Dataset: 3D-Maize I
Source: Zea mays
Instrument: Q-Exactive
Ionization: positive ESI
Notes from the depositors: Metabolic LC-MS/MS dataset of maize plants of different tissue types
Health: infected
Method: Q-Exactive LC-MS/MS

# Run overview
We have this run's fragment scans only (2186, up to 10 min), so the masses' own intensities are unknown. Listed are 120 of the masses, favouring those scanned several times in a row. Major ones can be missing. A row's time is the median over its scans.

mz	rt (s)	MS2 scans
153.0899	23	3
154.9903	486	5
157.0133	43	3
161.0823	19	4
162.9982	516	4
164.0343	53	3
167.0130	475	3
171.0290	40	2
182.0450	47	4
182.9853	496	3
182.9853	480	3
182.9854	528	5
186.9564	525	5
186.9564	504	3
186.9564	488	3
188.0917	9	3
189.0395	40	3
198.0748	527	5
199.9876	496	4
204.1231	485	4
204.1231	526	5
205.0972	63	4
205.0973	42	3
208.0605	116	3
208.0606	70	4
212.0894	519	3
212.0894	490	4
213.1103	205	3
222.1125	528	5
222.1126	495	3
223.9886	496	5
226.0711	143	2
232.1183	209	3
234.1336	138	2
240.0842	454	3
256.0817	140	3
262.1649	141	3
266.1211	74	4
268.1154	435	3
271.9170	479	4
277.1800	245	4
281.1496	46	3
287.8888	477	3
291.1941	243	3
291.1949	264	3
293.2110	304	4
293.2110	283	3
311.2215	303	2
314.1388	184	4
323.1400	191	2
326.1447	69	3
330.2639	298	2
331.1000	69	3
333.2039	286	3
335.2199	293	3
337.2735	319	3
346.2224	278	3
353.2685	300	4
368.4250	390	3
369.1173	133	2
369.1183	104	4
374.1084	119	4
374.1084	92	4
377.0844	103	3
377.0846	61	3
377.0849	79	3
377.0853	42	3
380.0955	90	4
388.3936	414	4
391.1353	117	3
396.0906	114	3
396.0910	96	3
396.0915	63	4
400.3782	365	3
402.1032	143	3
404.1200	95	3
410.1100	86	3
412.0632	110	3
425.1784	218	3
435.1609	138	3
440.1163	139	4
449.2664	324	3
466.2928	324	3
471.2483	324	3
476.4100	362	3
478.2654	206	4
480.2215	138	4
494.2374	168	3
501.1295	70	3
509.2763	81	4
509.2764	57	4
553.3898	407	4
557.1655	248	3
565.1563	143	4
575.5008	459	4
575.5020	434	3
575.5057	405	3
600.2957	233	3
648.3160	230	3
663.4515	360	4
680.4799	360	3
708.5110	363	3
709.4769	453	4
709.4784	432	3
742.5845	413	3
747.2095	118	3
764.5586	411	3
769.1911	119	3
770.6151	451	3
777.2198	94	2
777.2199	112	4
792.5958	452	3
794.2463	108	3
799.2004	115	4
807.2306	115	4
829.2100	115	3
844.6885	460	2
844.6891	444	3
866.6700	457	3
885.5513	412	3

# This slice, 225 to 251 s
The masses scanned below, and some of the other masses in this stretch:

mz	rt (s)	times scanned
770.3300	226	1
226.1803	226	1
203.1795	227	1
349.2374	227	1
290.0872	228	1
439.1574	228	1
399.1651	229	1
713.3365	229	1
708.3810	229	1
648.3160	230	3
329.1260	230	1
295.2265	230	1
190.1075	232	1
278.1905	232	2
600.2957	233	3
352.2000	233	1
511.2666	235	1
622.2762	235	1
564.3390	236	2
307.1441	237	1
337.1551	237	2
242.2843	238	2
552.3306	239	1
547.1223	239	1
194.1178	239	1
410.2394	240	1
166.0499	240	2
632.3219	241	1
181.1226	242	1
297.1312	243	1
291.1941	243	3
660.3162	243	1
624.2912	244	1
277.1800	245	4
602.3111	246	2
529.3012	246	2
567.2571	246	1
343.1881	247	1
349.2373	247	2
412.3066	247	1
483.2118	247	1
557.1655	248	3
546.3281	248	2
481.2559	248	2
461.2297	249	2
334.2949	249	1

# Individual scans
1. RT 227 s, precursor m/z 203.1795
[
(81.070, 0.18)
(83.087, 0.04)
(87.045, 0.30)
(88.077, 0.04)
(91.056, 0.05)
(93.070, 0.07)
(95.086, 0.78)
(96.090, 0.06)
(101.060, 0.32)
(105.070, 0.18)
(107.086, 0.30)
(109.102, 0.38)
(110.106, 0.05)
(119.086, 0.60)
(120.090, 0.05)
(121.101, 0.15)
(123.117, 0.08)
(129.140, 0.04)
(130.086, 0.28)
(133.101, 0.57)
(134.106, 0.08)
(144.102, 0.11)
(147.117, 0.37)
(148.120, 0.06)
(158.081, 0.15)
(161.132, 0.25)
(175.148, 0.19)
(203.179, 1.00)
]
The ion is C15H23+. (p = 1.00).
Peak formulas, by exact mass: 203.179 C15H23+ (precursor); 175.148 C13H19+ (C2H4 lost); 161.132 C12H17+ (C3H6 lost); 147.117 C11H15+ (C4H8 lost); 133.101 C10H13+ (C5H10 lost); 123.117 C9H15+ (C6H8 lost); 121.101 C9H13+ (C6H10 lost); 119.086 C9H11+ (C6H12 lost); 109.102 C8H13+ (C7H10 lost); 107.086 C8H11+ (C7H12 lost); 105.070 C8H9+ (C7H14 lost); 95.086 C7H11+; 93.070 C7H9+; 81.070 C6H9+

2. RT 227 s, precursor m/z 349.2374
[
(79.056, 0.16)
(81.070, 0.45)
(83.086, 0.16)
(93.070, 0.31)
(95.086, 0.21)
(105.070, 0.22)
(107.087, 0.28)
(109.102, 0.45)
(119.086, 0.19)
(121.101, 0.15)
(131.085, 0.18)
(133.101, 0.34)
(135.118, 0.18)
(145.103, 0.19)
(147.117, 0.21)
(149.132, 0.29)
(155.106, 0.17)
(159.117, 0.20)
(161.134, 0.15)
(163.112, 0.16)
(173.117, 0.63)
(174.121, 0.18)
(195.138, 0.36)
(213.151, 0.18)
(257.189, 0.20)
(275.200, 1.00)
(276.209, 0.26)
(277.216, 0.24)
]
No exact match. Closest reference: FA 18:2;O3 ([M+H-2H2O]+ 293.2111), shifted by +56.0262 (+C3H4O). That gives C21H33O4+. The formula is firmer than the structure.
Peak formulas, by exact mass: 275.200 C18H27O2+ (C3H6O2 lost); 257.189 C18H25O+ (C3H8O3 lost); 163.112 C11H15O+; 159.117 C12H15+; 149.132 C11H17+; 147.117 C11H15+; 133.101 C10H13+; 131.085 C10H11+; 121.101 C9H13+; 119.086 C9H11+; 109.102 C8H13+; 105.070 C8H9+; 95.086 C7H11+; 93.070 C7H9+; 83.086 C6H11+; 81.070 C6H9+

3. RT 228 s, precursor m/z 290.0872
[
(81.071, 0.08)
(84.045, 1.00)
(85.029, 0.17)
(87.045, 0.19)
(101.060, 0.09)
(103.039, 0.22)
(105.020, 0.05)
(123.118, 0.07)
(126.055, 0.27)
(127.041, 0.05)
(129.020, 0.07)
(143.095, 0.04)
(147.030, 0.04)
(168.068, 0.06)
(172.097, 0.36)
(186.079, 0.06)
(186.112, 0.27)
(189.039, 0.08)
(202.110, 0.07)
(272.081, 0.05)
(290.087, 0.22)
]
Tentative composition C11H16NO8+. (p = 0.76).
Peak formulas, by exact mass: 290.087 C11H16NO8+ (precursor); 189.039 C7H9O6+; 172.097 C8H14NO3+; 126.055 C6H8NO2+; 103.039 C4H7O3+; 101.060 C5H9O2+; 87.045 C4H7O2+; 85.029 C4H5O2+; 84.045 C4H6NO+; 81.071 C6H9+

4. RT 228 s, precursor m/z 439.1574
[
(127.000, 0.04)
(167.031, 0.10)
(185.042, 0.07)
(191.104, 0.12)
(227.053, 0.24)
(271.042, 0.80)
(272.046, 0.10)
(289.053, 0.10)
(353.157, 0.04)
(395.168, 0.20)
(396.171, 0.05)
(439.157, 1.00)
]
Likely formula C19H28O10 ([M+Na]+, ion C19H28NaO10+). (p = 0.98).
Possible structures for C19H28O10 [M+Na]+ (probability): CC(C)=CCCC(C)=CC(=O)OC1OC(COC(=O)CC(=O)O)C(O)C(O)C1O (in silico) 0.10; something else 0.90
Peak formulas, by exact mass: 439.157 C19H28NaO10+ (precursor); 395.168 C18H28NaO8+ (CO2 lost); 353.157 C16H26NaO7+ (C3H2O3 lost); 289.053 C9H14NaO9+; 271.042 C9H12NaO8+; 227.053 C8H12NaO6+; 191.104 C10H16NaO2+; 185.042 C6H10NaO5+; 167.031 C6H8NaO4+; 127.000 C3H4NaO4+

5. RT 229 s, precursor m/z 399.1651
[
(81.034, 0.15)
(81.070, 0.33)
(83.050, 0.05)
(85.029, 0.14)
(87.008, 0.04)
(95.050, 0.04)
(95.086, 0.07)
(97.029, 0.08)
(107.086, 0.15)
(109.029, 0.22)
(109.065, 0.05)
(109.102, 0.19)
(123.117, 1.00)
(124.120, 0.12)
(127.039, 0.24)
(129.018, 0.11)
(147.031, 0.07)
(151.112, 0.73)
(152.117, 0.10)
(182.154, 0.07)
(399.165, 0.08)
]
The ion is C19H27O9+. (p = 0.99).
Peak formulas, by exact mass: 399.165 C19H27O9+ (precursor); 151.112 C10H15O+; 129.018 C5H5O4+; 127.039 C6H7O3+; 123.117 C9H15+; 109.102 C8H13+; 109.065 C7H9O+; 109.029 C6H5O2+; 107.086 C8H11+; 97.029 C5H5O2+; 95.086 C7H11+; 95.050 C6H7O+; 87.008 C3H3O3+; 85.029 C4H5O2+; 83.050 C5H7O+; 81.070 C6H9+; 81.034 C5H5O+

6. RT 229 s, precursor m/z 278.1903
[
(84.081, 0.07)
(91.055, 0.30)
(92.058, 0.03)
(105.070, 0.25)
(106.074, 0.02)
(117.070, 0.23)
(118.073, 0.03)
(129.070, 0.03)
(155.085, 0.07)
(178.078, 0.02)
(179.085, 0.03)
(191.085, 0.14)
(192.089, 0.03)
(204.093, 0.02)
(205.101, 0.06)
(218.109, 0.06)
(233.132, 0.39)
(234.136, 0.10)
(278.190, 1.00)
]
The ion is C20H24N+. (p = 1.00). Likely class: Dibenzocycloheptenes.
Peak formulas, by exact mass: 278.190 C20H24N+ (precursor); 233.132 C18H17+ (C2H7N lost); 218.109 C17H14+•; 205.101 C16H13+ (C4H11N lost); 191.085 C15H11+ (C5H13N lost); 179.085 C14H11+ (C6H13N lost); 155.085 C12H11+; 129.070 C10H9+; 117.070 C9H9+; 105.070 C8H9+; 91.055 C7H7+; 84.081 C5H10N+

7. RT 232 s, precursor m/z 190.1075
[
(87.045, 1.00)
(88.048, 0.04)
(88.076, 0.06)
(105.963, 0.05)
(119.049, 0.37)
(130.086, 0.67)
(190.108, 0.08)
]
The ion is C8H16NO4+. (p = 1.00). Likely class: Carboxylic acids and derivatives.
Peak formulas, by exact mass: 190.108 C8H16NO4+ (precursor); 130.086 C6H12NO2+ (C2H4O2 lost); 119.049 C8H7O+; 88.076 C4H10NO+; 87.045 C4H7O2+

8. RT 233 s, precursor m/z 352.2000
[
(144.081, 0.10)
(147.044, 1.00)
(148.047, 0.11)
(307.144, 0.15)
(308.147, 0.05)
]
Tentative composition C21H26N3O2+. (p = 0.73).
Peak formulas, by exact mass: 307.144 C19H19N2O2+ (C2H7N lost); 147.044 C9H7O2+; 144.081 C10H10N+

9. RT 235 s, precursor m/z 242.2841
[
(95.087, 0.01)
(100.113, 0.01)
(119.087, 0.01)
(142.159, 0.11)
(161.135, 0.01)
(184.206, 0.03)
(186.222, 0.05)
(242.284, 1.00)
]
[M]+ of C16H36N: Tetrabutylammonium, CCCC[N+](CCCC)(CCCC)CCCC. (p = 0.94).
Possible structures for C16H36N [M]+ (probability): Tetrabutylammonium, CCCC[N+](CCCC)(CCCC)CCCC 0.94; something else 0.06
Peak formulas, by exact mass: 242.284 C16H36N+ (precursor); 186.222 C12H28N+ (C4H8 lost); 184.206 C12H26N+ (C4H10 lost); 142.159 C9H20N+

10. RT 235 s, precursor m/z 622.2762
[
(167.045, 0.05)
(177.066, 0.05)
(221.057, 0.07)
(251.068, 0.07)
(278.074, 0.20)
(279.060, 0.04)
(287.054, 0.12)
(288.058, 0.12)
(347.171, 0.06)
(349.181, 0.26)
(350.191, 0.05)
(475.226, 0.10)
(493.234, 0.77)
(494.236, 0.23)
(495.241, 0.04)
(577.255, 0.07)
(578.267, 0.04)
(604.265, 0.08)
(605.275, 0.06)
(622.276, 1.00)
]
Formula only (level 4): C32H34F3N7O3, [M+H]+.
Peak formulas, by exact mass: 622.276 C32H35F3N7O3+ (precursor); 604.265 C32H33F3N7O2+ (H2O lost); 578.267 C30H34F2N7O3+ (C2HF lost); 577.255 C31H32F3N6O2+ (CH3NO lost); 493.234 C27H28F3N6+; 287.054 C14H6F3N4+; 177.066 C9H9N2O2+; 167.045 C7H7N2O3+

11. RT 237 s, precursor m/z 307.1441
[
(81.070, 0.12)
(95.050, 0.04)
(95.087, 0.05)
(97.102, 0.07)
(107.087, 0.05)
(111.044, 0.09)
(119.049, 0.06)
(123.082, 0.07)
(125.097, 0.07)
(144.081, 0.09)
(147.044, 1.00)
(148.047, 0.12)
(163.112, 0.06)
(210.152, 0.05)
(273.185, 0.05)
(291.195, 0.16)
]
Likely formula C19H18N2O2 ([M+H]+, ion C19H19N2O2+). (p = 0.93).
Peak formulas, by exact mass: 163.112 C11H15O+; 147.044 C9H7O2+; 144.081 C10H10N+; 125.097 C8H13O+; 119.049 C8H7O+; 111.044 C6H7O2+; 97.102 C7H13+; 81.070 C6H9+

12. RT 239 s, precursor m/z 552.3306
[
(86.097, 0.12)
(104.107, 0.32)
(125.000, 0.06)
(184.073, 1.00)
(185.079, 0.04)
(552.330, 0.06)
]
A weak lead: LPC 18:2;O2, C26H50NO9P, [M+H]+. (p = 0.91).
Peak formulas, by exact mass: 552.330 C26H51NO9P+ (precursor); 184.073 C5H15NO4P+; 125.000 C2H6O4P+; 104.107 C5H14NO+; 86.097 C5H12N+

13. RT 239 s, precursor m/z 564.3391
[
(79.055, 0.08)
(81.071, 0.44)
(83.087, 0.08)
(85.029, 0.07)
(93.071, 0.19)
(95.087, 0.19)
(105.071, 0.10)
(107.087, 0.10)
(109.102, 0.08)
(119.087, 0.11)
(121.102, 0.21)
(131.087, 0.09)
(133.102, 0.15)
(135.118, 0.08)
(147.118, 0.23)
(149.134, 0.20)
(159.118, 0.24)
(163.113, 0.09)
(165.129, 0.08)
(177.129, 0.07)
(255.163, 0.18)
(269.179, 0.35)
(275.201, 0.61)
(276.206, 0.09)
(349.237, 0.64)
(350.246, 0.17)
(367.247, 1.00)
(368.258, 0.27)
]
Tentative composition C27H50NO11+. This ion alone may not settle the call. (p = 0.54).
Peak formulas, by exact mass: 368.258 C24H34NO2+; 367.247 C21H35O5+; 350.246 C21H34O4+•; 275.201 C18H27O2+; 269.179 C18H23NO+•; 255.163 C17H21NO+•; 177.129 C12H17O+; 135.118 C10H15+; 133.102 C10H13+; 109.102 C8H13+; 107.087 C8H11+; 105.071 C8H9+; 93.071 C7H9+; 85.029 C4H5O2+; 79.055 C6H7+

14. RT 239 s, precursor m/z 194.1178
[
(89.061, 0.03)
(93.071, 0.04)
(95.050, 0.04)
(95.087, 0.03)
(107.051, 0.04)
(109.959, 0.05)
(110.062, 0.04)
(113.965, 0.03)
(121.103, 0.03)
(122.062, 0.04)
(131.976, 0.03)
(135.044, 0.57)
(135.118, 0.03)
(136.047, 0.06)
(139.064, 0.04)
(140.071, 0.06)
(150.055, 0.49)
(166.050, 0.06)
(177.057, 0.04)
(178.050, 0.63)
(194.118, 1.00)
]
The ion is C11H16NO2+. (p = 0.98).
Peak formulas, by exact mass: 194.118 C11H16NO2+ (precursor); 150.055 C8H8NO2+ (C3H8 lost); 140.071 C7H10NO2+ (C4H6 lost); 135.044 C8H7O2+ (C3H9N lost)

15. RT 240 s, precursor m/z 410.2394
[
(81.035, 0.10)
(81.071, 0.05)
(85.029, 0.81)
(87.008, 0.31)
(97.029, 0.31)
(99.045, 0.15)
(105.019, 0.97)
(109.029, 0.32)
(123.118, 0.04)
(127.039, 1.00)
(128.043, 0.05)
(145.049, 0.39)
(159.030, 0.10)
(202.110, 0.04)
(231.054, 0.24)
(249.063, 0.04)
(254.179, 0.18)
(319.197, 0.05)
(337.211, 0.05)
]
Likely formula C18H32O9 ([M+NH4]+, ion C18H36NO9+). (p = 0.97). Likely class: Fatty Acyls.
Possible structures for C18H32O9 [M+NH4]+ (probability): CCCCCCCCCOC1OC(COC(=O)CC(=O)O)C(O)C(O)C1O (in silico) 0.13; something else 0.87
Peak formulas, by exact mass: 145.049 C6H9O4+; 127.039 C6H7O3+; 123.118 C9H15+; 109.029 C6H5O2+; 105.019 C3H5O4+; 97.029 C5H5O2+; 87.008 C3H3O3+; 85.029 C4H5O2+; 81.071 C6H9+; 81.035 C5H5O+

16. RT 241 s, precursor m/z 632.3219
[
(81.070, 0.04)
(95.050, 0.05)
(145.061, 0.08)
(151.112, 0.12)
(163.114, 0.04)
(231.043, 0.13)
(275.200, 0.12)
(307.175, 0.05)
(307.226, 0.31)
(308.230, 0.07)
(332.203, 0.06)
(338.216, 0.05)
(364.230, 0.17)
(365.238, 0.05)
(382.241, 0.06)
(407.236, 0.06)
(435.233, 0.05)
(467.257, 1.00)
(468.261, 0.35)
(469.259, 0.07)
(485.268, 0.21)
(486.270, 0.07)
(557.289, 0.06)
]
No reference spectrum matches. Formula: undetermined. Fragments with one fitting formula: 151.112 C10H15O+, 145.061 C5H9N2O3+, 95.050 C6H7O+.

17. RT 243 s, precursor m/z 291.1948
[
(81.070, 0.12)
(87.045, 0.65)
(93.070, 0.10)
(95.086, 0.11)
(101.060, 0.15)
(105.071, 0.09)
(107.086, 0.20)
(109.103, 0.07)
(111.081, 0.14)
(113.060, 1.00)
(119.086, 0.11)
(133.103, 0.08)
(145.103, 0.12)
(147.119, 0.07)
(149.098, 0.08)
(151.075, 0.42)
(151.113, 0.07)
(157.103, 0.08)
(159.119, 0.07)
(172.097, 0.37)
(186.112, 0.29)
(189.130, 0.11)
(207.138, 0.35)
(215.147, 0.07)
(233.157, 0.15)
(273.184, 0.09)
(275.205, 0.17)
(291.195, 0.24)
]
Tentative composition C18H27O3+. (p = 0.70).
Peak formulas, by exact mass: 291.195 C18H27O3+ (precursor); 207.138 C13H19O2+ (C5H8O lost); 151.075 C9H11O2+; 119.086 C9H11+; 113.060 C6H9O2+; 111.081 C7H11O+; 107.086 C8H11+; 105.071 C8H9+; 101.060 C5H9O2+; 95.086 C7H11+; 93.070 C7H9+; 87.045 C4H7O2+; 81.070 C6H9+

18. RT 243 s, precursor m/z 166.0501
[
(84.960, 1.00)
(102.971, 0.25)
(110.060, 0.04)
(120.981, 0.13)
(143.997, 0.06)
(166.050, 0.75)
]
Probably not a sample metabolite as such: calcium adduct ion, CaC2H12N3O3+. (p = 0.59)

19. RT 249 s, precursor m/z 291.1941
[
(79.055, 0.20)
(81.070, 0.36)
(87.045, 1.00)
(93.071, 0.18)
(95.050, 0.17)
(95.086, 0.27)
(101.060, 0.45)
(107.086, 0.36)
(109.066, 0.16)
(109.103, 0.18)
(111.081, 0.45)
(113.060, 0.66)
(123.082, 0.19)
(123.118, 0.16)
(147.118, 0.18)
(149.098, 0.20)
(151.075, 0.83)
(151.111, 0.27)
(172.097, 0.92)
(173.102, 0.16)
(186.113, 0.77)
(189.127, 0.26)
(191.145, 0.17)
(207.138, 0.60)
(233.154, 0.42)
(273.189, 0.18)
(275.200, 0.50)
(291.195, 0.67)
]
Tentative composition C18H27O3+. (p = 0.80).
Peak formulas, by exact mass: 291.195 C18H27O3+ (precursor); 233.154 C15H21O2+ (C3H6O lost); 207.138 C13H19O2+ (C5H8O lost); 189.127 C13H17O+; 151.111 C10H15O+; 151.075 C9H11O2+; 113.060 C6H9O2+; 111.081 C7H11O+; 107.086 C8H11+; 101.060 C5H9O2+; 95.086 C7H11+; 87.045 C4H7O2+; 81.070 C6H9+

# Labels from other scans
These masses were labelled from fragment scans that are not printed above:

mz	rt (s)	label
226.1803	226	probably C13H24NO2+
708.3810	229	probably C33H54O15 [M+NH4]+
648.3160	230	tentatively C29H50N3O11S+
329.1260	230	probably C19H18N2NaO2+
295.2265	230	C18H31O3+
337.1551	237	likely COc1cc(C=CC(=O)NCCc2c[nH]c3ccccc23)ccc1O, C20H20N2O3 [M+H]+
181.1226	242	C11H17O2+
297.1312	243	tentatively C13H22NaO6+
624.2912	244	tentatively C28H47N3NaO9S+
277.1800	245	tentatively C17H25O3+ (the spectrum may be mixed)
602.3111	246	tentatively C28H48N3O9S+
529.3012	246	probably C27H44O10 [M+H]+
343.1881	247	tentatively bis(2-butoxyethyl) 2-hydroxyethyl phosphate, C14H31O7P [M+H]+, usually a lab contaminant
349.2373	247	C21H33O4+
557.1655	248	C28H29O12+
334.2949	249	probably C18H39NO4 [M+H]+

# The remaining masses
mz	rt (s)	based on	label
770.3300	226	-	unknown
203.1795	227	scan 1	C15H23+
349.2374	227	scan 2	C21H33O4+
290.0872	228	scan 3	tentatively C11H16NO8+
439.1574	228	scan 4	probably C19H28O10 [M+Na]+
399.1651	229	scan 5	C19H27O9+
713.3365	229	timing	probably [M+Na]+ of the molecule that gives 708.3810 (C33H54O15)
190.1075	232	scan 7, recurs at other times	C8H16NO4+ (perhaps background, or a peak's tail)
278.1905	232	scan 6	C20H24N+
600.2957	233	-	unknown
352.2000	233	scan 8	tentatively C21H26N3O2+
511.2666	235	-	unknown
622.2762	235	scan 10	probably C32H34F3N7O3 [M+H]+
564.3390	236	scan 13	tentatively C27H50NO11+
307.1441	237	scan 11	probably C19H18N2O2 [M+H]+
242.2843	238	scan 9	Tetrabutylammonium, C16H36N [M]+, usually a lab contaminant
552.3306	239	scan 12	tentatively LPC 18:2;O2, C26H50NO9P [M+H]+
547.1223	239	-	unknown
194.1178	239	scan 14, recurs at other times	C11H16NO2+ (perhaps background, or a peak's tail)
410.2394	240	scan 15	probably C18H32O9 [M+NH4]+
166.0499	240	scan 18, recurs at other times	probably a calcium adduct ion (perhaps background, or a peak's tail)
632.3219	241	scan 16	unknown
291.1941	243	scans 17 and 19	tentatively C18H27O3+
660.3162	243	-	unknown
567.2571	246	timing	probably [M+K]+ of the molecule that gives 529.3012 (C27H44O10)
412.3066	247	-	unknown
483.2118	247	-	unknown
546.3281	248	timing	probably [M+NH4]+ of the molecule that gives 529.3012 (C27H44O10)
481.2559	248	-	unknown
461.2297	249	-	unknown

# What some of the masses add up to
- At 229 s, 2 masses probably come from one molecule, C33H54O15: 708.3810 [M+NH4]+ and 713.3365 [M+Na]+.
- At 246 s, 3 masses probably come from one molecule, C27H44O10: 529.3012 [M+H]+, 546.3281 [M+NH4]+ and 567.2571 [M+K]+.